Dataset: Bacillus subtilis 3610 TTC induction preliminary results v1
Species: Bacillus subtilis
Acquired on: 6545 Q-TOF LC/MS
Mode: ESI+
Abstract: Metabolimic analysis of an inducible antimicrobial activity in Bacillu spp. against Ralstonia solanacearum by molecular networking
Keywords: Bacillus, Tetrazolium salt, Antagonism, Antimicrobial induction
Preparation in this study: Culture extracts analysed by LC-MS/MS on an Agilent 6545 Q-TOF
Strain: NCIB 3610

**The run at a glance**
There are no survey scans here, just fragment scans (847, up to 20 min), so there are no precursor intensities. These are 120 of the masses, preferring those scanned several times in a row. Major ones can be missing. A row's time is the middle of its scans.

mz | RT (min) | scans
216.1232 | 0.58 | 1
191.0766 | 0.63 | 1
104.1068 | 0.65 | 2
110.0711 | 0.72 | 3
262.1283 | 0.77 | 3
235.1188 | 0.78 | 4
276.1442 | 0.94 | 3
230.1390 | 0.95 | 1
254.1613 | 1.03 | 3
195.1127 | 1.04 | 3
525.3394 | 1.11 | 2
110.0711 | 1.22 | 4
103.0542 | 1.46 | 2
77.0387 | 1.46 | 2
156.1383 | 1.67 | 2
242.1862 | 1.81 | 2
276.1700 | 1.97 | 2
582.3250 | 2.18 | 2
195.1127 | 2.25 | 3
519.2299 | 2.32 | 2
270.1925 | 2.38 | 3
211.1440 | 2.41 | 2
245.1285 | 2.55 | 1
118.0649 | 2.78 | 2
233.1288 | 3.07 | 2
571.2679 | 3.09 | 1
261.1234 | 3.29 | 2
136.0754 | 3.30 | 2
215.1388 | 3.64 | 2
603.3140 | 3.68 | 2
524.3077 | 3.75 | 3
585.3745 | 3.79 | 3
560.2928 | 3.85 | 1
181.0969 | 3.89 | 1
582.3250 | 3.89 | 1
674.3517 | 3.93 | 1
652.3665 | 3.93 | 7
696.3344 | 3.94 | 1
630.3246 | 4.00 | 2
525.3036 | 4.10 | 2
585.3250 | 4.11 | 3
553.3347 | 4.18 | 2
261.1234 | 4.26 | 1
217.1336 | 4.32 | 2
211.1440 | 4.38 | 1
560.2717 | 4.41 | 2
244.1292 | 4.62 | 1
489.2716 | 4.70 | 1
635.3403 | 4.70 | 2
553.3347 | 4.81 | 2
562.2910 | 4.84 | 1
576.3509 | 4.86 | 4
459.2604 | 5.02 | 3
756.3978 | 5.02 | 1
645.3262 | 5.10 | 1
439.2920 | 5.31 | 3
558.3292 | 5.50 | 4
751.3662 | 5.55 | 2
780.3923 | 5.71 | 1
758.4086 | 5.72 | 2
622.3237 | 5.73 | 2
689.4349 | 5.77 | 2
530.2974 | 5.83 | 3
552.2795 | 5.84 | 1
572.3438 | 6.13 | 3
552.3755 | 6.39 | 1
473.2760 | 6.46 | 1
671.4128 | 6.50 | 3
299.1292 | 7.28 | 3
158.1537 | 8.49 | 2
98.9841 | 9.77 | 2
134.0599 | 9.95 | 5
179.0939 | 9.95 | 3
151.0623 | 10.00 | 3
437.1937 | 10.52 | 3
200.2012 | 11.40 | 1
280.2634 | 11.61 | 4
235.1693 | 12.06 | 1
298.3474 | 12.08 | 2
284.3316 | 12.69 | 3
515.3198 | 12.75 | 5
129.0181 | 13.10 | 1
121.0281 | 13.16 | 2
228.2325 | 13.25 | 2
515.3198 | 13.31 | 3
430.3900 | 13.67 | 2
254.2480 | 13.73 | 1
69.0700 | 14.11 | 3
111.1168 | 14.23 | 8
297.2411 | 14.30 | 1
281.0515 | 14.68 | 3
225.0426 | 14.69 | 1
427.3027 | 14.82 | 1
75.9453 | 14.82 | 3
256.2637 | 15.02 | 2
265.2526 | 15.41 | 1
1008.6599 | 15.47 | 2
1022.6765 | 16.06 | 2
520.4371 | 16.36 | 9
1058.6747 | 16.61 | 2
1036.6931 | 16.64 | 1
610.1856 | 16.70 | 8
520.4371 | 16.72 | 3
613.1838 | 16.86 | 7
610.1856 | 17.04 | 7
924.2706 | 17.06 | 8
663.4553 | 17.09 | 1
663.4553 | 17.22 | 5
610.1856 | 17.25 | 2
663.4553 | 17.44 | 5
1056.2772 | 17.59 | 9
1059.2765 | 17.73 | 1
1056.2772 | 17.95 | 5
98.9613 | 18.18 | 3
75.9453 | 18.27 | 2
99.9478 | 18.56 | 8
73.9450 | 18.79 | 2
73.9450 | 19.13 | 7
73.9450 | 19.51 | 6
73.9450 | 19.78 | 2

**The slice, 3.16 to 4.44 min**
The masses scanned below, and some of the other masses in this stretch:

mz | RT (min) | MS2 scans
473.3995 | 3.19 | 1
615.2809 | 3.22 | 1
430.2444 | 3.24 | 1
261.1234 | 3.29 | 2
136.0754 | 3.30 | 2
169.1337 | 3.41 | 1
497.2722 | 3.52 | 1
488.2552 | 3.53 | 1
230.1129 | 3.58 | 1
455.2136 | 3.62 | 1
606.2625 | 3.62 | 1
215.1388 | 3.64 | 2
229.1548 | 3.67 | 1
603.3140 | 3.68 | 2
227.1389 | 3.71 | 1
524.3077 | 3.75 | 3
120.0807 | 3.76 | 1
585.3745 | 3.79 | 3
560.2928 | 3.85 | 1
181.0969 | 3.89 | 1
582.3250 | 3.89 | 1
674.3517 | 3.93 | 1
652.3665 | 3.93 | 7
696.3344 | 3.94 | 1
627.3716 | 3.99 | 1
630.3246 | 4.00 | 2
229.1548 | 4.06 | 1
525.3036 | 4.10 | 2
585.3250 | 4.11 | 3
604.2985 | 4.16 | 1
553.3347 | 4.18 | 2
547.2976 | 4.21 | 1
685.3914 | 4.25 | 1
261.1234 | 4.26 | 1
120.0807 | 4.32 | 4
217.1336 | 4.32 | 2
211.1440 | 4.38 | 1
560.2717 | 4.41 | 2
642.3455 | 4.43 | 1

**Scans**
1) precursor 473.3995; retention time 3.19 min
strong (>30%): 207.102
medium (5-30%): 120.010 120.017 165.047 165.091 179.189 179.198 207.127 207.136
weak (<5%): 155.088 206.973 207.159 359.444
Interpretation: [M+H]+ of C31H52O3: alpha-TOCHOPHERYL ACETATE, CC(=O)Oc1c(C)c(C)c2c(c1C)CCC(C)(CCCC(C)CCCC(C)CCCC(C)C)O2, or an isomer much like it. Confidence 1.00. Likely class: Prenol lipids.
Structure candidates for C31H52O3 [M+H]+, most likely first: alpha-TOCHOPHERYL ACETATE, CC(=O)Oc1c(C)c(C)c2c(c1C)CCC(C)(CCCC(C)CCCC(C)CCCC(C)C)O2, p=0.44 | CC(=O)Oc1c(C)c(C)c2c(c1C)CCC(C)(CCCCC(C)CCCC(C)CCC(C)C)O2, p=0.05 | CCCCCCCCCCCCCCCCC1(C)CCc2c(C)c(OC(C)=O)c(C)c(C)c2O1, p=0.04 | Cc1c(C)c2c(c(C)c1CC(=O)O)CCC(C)(CCCC(C)CCCC(C)CCCC(C)C)O2, p=0.03 | none of these, p=0.44
Assigned peaks: 165.091 C10H13O2+ | 207.102 C12H15O3+

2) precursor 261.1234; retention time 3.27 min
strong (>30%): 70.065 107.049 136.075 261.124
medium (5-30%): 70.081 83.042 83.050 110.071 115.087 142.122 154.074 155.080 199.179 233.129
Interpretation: C14H16N2O3, [M+H]+: cyclo(tyrosyl-prolyl) or an isomer (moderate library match). O=C1C(Cc2ccc(O)cc2)N=C(O)C2CCCN12. Belongs to Organic acids and derivatives / Carboxylic acids and derivatives.
Assigned peaks: 70.065 C4H8N+ | 107.049 C7H7O+ | 136.075 C8H10NO+ | 154.074 C7H10N2O2+• | 233.129 C13H17N2O2+ (loss of CO) | 261.124 precursor

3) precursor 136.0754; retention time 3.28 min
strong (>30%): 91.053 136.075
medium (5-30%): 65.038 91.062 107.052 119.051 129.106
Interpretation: Composition C8H10NO+; not identified further. Confidence 0.99.
Assigned peaks: 65.038 C5H5+ (loss of C3H5NO) | 91.053 C7H7+ (loss of CH3NO) | 136.075 precursor

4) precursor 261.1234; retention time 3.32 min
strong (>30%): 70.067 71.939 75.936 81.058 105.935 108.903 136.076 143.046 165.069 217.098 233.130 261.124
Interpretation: Ion C14H17N2O3+, likely [M+H]+ of C14H16N2O3; structure open.

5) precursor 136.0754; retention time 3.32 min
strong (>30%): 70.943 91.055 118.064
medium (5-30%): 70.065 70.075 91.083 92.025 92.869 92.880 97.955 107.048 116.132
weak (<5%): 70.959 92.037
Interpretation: Composition C8H10NO+; not identified further. A better scan would help confirm this.

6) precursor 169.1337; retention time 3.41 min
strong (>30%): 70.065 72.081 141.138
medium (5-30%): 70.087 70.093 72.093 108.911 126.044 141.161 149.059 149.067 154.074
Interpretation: Ion C9H17N2O+, likely [M+H]+ of C9H16N2O; structure open. Confidence 0.87.
Assigned peaks: 70.065 C4H8N+ (loss of C5H9NO) | 72.081 C4H10N+ (loss of C5H7NO) | 141.138 C8H17N2+ (loss of CO)

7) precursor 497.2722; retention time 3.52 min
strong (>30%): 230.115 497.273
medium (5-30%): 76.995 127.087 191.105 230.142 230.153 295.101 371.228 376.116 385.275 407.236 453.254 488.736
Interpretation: Tentatively CCC(C)C(NC(=O)C1CCCN1C(=O)CN)C(=O)N1CCCC1C(=O)NC(CC(N)=O)C(=O)O or a related isomer (C22H36N6O7, [M+H]+). Confidence 0.51. Likely class: Polypeptides. A better scan would help confirm this.
Structure candidates for C22H36N6O7 [M+H]+, most likely first: CCC(C)C(NC(=O)C1CCCN1C(=O)CN)C(=O)N1CCCC1C(=O)NC(CC(N)=O)C(=O)O, p=0.27 | CC(C)CC(NC(=O)C1CCCN1C(=O)CN)C(=O)N1CCCC1C(=O)NC(CC(N)=O)C(=O)O (in silico), p=0.08 | none of these, p=0.65
Assigned peaks: 127.087 C6H11N2O+ | 230.142 C14H18N2O+• | 295.101 C7H15N6O7+ | 371.228 C17H31N4O5+ | 497.273 precursor

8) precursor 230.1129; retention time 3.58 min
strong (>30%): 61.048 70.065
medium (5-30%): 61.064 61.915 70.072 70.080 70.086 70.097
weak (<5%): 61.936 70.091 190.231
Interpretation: Formula: undetermined. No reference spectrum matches.

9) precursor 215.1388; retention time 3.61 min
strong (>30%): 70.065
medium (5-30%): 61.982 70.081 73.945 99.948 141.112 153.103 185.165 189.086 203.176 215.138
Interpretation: Ion C10H19N2O3+, likely [M+H]+ of C10H18N2O3; structure open. Confidence 0.80.
Structure candidates for C10H18N2O3 [M+H]+, most likely first: H-Pro-Val-OH, CC(C)C(NC(=O)C1CCCN1)C(=O)O, p=0.16 | none of these, p=0.84
Assigned peaks: 70.065 C4H8N+ | 153.103 C8H13N2O+ (loss of C2H6O2) | 215.138 precursor

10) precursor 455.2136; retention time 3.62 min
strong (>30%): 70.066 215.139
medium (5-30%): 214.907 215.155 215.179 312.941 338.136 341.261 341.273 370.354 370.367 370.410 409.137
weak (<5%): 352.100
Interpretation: Ion C20H31N4O8+, likely [M+H]+ of C20H30N4O8; structure open. A better scan would help confirm this. Confidence 0.89.
Structure candidates for C20H30N4O8 [M+H]+, most likely first: CC(C)C(NC(=O)C1CCCN1C(=O)C(CCC(=O)O)NC(=O)C1CCC(=O)N1)C(=O)O (in silico), p=0.16 | none of these, p=0.84
Assigned peaks: 215.139 C10H19N2O3+ | 215.155 C14H19N2+ | 215.179 C16H23+

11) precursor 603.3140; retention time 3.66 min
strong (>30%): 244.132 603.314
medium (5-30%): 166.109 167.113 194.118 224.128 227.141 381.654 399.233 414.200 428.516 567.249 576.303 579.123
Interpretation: Precursor loses HCN to 576.303. Formula: undetermined. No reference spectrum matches.

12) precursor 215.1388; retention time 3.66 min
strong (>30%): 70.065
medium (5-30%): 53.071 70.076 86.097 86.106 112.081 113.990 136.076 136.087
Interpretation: Best ion formula, uncertain: C10H19N2O3+. Confidence 0.65. Likely class: Carboxylic acids and derivatives.
Structure candidates for C10H18N2O3 [M+H]+, most likely first: H-Pro-Val-OH, CC(C)C(NC(=O)C1CCCN1)C(=O)O, p=0.32 | none of these, p=0.68
Assigned peaks: 70.065 C4H8N+ | 86.097 C5H12N+ | 136.076 C8H10NO+

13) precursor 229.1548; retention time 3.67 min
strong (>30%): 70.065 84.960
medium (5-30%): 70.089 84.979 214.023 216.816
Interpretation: Best ion formula, uncertain: C11H21N2O3+. Confidence 0.65.
Structure candidates for C11H20N2O3 [M+H]+, most likely first: Pro-ile, CCC(C)C(NC(=O)C1CCCN1)C(=O)O, p=0.10 | none of these, p=0.90
Assigned peaks: 70.065 C4H8N+

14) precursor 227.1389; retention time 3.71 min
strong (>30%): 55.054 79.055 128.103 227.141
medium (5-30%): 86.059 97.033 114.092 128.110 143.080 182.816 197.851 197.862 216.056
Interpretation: Formula: undetermined. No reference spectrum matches.

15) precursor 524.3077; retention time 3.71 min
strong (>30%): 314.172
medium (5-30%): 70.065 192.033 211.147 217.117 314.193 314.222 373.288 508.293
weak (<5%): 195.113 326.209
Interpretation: Best ion formula, uncertain: C25H42N5O7+. Confidence 0.58.
Assigned peaks: 70.065 C4H8N+ | 195.113 C10H15N2O2+ | 211.147 C16H19+ | 217.117 C9H17N2O4+ | 314.172 C14H24N3O5+ | 314.193 C11H28N3O7+ | 314.222 C19H28N3O+

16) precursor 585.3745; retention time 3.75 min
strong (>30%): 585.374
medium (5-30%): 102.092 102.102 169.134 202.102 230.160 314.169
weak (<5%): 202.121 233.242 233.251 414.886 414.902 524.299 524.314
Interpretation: Formula: undetermined. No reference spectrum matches.

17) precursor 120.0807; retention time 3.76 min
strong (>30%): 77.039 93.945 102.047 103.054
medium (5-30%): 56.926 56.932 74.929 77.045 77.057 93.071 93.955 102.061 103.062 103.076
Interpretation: Composition C8H10N+; not identified further. Confidence 0.91.
Assigned peaks: 77.039 C6H5+ (loss of C2H5N) | 102.047 C8H6+• | 103.054 C8H7+ (loss of NH3)

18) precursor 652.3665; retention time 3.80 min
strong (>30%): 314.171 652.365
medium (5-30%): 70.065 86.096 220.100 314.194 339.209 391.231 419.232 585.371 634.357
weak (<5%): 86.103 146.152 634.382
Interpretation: Precursor loses H2O to 634.357. Formula: undetermined. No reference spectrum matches.

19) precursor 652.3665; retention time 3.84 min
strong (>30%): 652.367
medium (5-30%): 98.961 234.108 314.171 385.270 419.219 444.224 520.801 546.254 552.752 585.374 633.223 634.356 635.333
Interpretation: Precursor loses H2O to 634.356. Formula: undetermined. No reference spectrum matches.

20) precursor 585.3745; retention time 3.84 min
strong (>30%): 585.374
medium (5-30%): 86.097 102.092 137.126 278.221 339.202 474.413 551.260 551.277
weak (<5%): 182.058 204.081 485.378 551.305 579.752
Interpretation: Formula: undetermined. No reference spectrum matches.

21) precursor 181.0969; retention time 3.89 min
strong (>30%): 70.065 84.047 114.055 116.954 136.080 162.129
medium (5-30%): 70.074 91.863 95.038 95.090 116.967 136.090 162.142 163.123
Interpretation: Best ion formula, uncertain: C9H13N2O2+. Some main peaks are unassigned, so the spectrum may be mixed.

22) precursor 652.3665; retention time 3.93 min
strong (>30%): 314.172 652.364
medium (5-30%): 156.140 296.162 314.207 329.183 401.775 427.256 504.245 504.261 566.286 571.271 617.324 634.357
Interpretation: Precursor loses H2O to 634.357. Formula: undetermined. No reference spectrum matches.

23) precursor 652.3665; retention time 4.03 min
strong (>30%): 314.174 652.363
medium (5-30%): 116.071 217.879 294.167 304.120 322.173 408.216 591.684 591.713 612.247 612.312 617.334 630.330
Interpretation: Formula: undetermined. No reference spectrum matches.

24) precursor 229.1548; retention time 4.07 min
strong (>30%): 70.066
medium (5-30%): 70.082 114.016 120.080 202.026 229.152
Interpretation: Ion C11H21N2O3+, likely [M+H]+ of C11H20N2O3; structure open. Confidence 0.84. Likely class: Carboxylic acids and derivatives.
Structure candidates for C11H20N2O3 [M+H]+, most likely first: Pro-ile, CCC(C)C(NC(=O)C1CCCN1)C(=O)O, p=0.17 | CCCC(NC(=O)C1CCCN1)C(=O)OC (in silico), p=0.03 | none of these, p=0.80
Assigned peaks: 70.066 C4H8N+ | 120.080 C8H10N+ | 229.152 precursor

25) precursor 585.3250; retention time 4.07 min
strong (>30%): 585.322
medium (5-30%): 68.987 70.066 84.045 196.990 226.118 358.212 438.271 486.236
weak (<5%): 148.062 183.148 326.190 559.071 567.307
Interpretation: Formula: undetermined. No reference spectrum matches.

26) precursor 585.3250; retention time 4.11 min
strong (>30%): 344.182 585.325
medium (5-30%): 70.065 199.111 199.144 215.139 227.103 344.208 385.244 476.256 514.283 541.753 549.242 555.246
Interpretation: Best ion formula, uncertain: C26H45N6O9+. The call may need more than this one scan. Confidence 0.59.
Assigned peaks: 70.065 C4H8N+ | 199.111 C14H15O+ | 199.144 C10H19N2O2+ | 215.139 C10H19N2O3+ | 344.182 C15H26N3O6+ | 585.325 precursor

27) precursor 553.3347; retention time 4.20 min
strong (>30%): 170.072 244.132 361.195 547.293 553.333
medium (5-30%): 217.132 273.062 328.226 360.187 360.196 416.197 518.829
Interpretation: Best ion formula, uncertain: C26H45N6O7+. A better scan would help confirm this. Confidence 0.72.
Structure candidates for C26H44N6O7 [M+H]+, most likely first: CC(C)CC(N)C(=O)N1CCCC1C(=O)NC(C(=O)N1CCCC1C(=O)NC(CCC(N)=O)C(=O)O)C(C)C, p=0.24 | none of these, p=0.76
Assigned peaks: 170.072 C10H8N3+ | 273.062 C12H9N4O4+ | 328.226 C21H30NO2+ | 360.187 C14H26N5O6+ | 553.333 precursor

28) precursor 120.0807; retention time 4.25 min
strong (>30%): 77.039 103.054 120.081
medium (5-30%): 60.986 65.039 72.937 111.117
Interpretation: Composition C8H10N+; not identified further. Confidence 1.00.
Assigned peaks: 65.039 C5H5+ (loss of C3H5N) | 77.039 C6H5+ (loss of C2H5N) | 103.054 C8H7+ (loss of NH3) | 120.081 precursor

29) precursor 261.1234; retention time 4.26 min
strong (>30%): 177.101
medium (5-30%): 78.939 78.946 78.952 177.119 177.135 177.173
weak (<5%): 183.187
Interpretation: Composition C14H17N2O3+; not identified further. A better scan would help confirm this.

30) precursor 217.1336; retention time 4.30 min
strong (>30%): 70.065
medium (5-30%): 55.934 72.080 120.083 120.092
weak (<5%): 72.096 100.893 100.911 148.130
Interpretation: Ion C13H17N2O+, likely [M+H]+ of C13H16N2O; structure open. Confidence 0.91.
Assigned peaks: 70.065 C4H8N+ | 72.080 C4H10N+

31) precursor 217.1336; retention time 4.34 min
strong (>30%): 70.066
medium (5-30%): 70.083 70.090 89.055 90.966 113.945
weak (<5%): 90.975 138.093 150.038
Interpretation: Best ion formula, uncertain: C13H17N2O+. Confidence 0.55.
Assigned peaks: 70.066 C4H8N+

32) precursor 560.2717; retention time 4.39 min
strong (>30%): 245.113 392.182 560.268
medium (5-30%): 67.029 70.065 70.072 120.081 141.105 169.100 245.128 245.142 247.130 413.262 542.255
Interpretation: Best ion formula, uncertain: C27H38N5O8+. Confidence 0.81.
Structure candidates for C27H37N5O8 [M+H]+, most likely first: CC(N)C(=O)N1CCCC1C(=O)NC(Cc1ccccc1)C(=O)N1CCCC1C(=O)NC(CCC(=O)O)C(=O)O, p=0.38 | CC1NC(=O)C(C)OC(=O)C(C(C)O)NC(=O)C2CCCN2C(=O)C(C)NC(=O)C(Cc2ccccc2)NC1=O (in silico), p=0.06 | none of these, p=0.56
Assigned peaks: 67.029 C3H3N2+ | 70.065 C4H8N+ | 120.081 C8H10N+ | 245.113 C10H17N2O5+ | 245.128 C14H17N2O2+ | 247.130 C10H19N2O5+ | 392.182 C19H26N3O6+ | 560.268 precursor

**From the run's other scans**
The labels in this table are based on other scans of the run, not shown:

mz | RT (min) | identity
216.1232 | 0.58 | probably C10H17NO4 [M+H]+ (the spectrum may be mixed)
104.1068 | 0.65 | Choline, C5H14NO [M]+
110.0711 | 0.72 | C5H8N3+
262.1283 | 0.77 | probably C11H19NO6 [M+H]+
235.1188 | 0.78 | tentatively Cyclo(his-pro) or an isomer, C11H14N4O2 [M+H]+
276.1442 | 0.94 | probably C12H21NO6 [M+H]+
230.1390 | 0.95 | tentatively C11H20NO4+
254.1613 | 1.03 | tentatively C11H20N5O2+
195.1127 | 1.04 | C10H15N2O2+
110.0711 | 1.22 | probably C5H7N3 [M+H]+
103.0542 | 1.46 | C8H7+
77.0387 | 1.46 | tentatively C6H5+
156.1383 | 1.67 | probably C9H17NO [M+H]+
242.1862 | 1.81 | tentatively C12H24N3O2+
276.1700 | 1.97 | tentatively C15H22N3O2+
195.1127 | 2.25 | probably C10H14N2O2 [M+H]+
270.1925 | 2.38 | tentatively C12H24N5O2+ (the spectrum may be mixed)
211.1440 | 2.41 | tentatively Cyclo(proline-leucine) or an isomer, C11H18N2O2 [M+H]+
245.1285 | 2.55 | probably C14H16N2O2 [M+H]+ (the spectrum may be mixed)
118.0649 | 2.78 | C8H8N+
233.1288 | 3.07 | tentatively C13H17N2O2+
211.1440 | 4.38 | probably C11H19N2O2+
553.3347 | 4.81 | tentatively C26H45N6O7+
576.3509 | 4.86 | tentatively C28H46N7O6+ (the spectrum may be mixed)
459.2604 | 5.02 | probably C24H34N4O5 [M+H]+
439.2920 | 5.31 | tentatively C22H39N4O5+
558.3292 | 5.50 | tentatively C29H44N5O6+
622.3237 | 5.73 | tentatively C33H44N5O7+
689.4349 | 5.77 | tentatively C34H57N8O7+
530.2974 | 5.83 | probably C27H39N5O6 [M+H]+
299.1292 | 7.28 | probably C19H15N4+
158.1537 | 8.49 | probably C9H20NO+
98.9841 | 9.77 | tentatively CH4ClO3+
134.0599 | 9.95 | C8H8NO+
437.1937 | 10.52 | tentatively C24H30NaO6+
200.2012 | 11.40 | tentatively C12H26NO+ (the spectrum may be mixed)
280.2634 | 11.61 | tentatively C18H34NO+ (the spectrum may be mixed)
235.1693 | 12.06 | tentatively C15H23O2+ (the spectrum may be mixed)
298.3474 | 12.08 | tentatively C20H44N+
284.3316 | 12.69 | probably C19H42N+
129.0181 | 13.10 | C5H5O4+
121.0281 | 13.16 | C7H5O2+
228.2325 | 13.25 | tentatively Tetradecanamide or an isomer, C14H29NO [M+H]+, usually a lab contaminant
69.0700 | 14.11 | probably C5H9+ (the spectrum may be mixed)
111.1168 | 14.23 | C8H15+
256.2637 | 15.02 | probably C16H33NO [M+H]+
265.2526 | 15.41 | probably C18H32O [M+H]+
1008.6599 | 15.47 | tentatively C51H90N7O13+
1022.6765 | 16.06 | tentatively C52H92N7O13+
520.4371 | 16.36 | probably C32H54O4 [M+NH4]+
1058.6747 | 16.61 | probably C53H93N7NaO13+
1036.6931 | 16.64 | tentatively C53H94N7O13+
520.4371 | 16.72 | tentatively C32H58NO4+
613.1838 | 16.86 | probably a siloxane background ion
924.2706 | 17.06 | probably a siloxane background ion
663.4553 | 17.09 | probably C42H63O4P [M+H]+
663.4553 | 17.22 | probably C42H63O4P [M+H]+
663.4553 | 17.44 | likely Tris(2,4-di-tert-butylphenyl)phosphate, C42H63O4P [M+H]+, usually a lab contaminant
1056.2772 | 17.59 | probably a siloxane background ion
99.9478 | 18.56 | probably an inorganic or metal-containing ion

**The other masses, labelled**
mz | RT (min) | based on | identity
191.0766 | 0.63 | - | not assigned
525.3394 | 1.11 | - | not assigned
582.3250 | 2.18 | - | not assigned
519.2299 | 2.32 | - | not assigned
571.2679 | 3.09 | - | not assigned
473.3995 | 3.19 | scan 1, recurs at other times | alpha-TOCHOPHERYL ACETATE or an isomer, C31H52O3 [M+H]+ (perhaps background, or a peak's tail)
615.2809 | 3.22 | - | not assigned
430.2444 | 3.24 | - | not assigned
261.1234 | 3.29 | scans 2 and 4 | tentatively cyclo(tyrosyl-prolyl) or an isomer, C14H16N2O3 [M+H]+
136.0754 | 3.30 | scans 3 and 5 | C8H10NO+
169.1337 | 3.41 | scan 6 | probably C9H16N2O [M+H]+
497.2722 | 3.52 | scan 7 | tentatively CCC(C)C(NC(=O)C1CCCN1C(=O)CN)C(=O)N1CCCC1C(=O)NC(CC(N)=O)C(=O)O or an isomer, C22H36N6O7 [M+H]+
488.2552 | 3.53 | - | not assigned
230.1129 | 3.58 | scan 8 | not assigned
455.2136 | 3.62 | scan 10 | probably C20H30N4O8 [M+H]+
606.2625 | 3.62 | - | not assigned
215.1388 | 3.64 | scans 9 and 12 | probably C10H18N2O3 [M+H]+
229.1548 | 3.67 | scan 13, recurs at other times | tentatively C11H21N2O3+ (perhaps background, or a peak's tail)
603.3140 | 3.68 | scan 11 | not assigned
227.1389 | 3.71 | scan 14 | not assigned
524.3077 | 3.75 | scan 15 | tentatively C25H42N5O7+
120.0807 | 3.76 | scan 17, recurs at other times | C8H10N+ (perhaps background, or a peak's tail)
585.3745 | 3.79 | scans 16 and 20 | not assigned
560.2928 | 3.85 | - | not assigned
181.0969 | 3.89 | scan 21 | tentatively C9H13N2O2+ (the spectrum may be mixed)
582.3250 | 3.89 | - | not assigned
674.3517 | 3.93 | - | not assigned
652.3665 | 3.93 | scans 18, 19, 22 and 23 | not assigned
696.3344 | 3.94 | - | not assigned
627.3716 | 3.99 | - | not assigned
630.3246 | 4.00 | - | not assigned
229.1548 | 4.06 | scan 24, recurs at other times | probably C11H20N2O3 [M+H]+ (perhaps background, or a peak's tail)
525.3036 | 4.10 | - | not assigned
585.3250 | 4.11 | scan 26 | tentatively C26H45N6O9+
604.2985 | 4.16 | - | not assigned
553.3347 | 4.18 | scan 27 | tentatively C26H45N6O7+
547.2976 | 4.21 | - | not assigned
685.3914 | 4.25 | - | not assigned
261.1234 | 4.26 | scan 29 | probably C14H17N2O3+
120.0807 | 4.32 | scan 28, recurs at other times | C8H10N+ (perhaps background, or a peak's tail)
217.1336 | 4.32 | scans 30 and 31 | probably C13H16N2O [M+H]+
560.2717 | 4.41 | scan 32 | tentatively C27H38N5O8+
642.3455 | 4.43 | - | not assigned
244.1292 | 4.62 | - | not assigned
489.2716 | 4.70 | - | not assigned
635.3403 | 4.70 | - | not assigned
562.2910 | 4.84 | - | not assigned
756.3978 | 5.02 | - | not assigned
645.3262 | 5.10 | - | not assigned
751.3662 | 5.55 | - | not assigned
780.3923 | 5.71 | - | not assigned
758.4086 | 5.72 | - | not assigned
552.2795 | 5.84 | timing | probably [M+Na]+ of the molecule that gives 530.2974 (C27H39N5O6)
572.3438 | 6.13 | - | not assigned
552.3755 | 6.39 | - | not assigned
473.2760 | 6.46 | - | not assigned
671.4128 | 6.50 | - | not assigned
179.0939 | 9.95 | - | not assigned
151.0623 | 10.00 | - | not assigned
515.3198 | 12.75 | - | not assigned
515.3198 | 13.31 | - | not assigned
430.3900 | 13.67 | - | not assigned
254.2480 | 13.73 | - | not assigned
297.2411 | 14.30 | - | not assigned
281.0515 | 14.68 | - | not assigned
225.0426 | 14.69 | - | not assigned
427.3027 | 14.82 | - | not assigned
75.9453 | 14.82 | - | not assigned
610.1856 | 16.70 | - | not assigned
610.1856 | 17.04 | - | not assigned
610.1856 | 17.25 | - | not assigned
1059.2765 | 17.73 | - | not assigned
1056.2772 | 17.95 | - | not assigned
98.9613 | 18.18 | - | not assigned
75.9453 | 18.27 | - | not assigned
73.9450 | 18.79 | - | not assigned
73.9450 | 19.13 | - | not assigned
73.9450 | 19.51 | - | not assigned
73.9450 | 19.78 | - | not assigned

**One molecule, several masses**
- At 5.83 min, 2 masses probably come from one molecule, C27H39N5O6: 530.2974 [M+H]+ and 552.2795 [M+Na]+.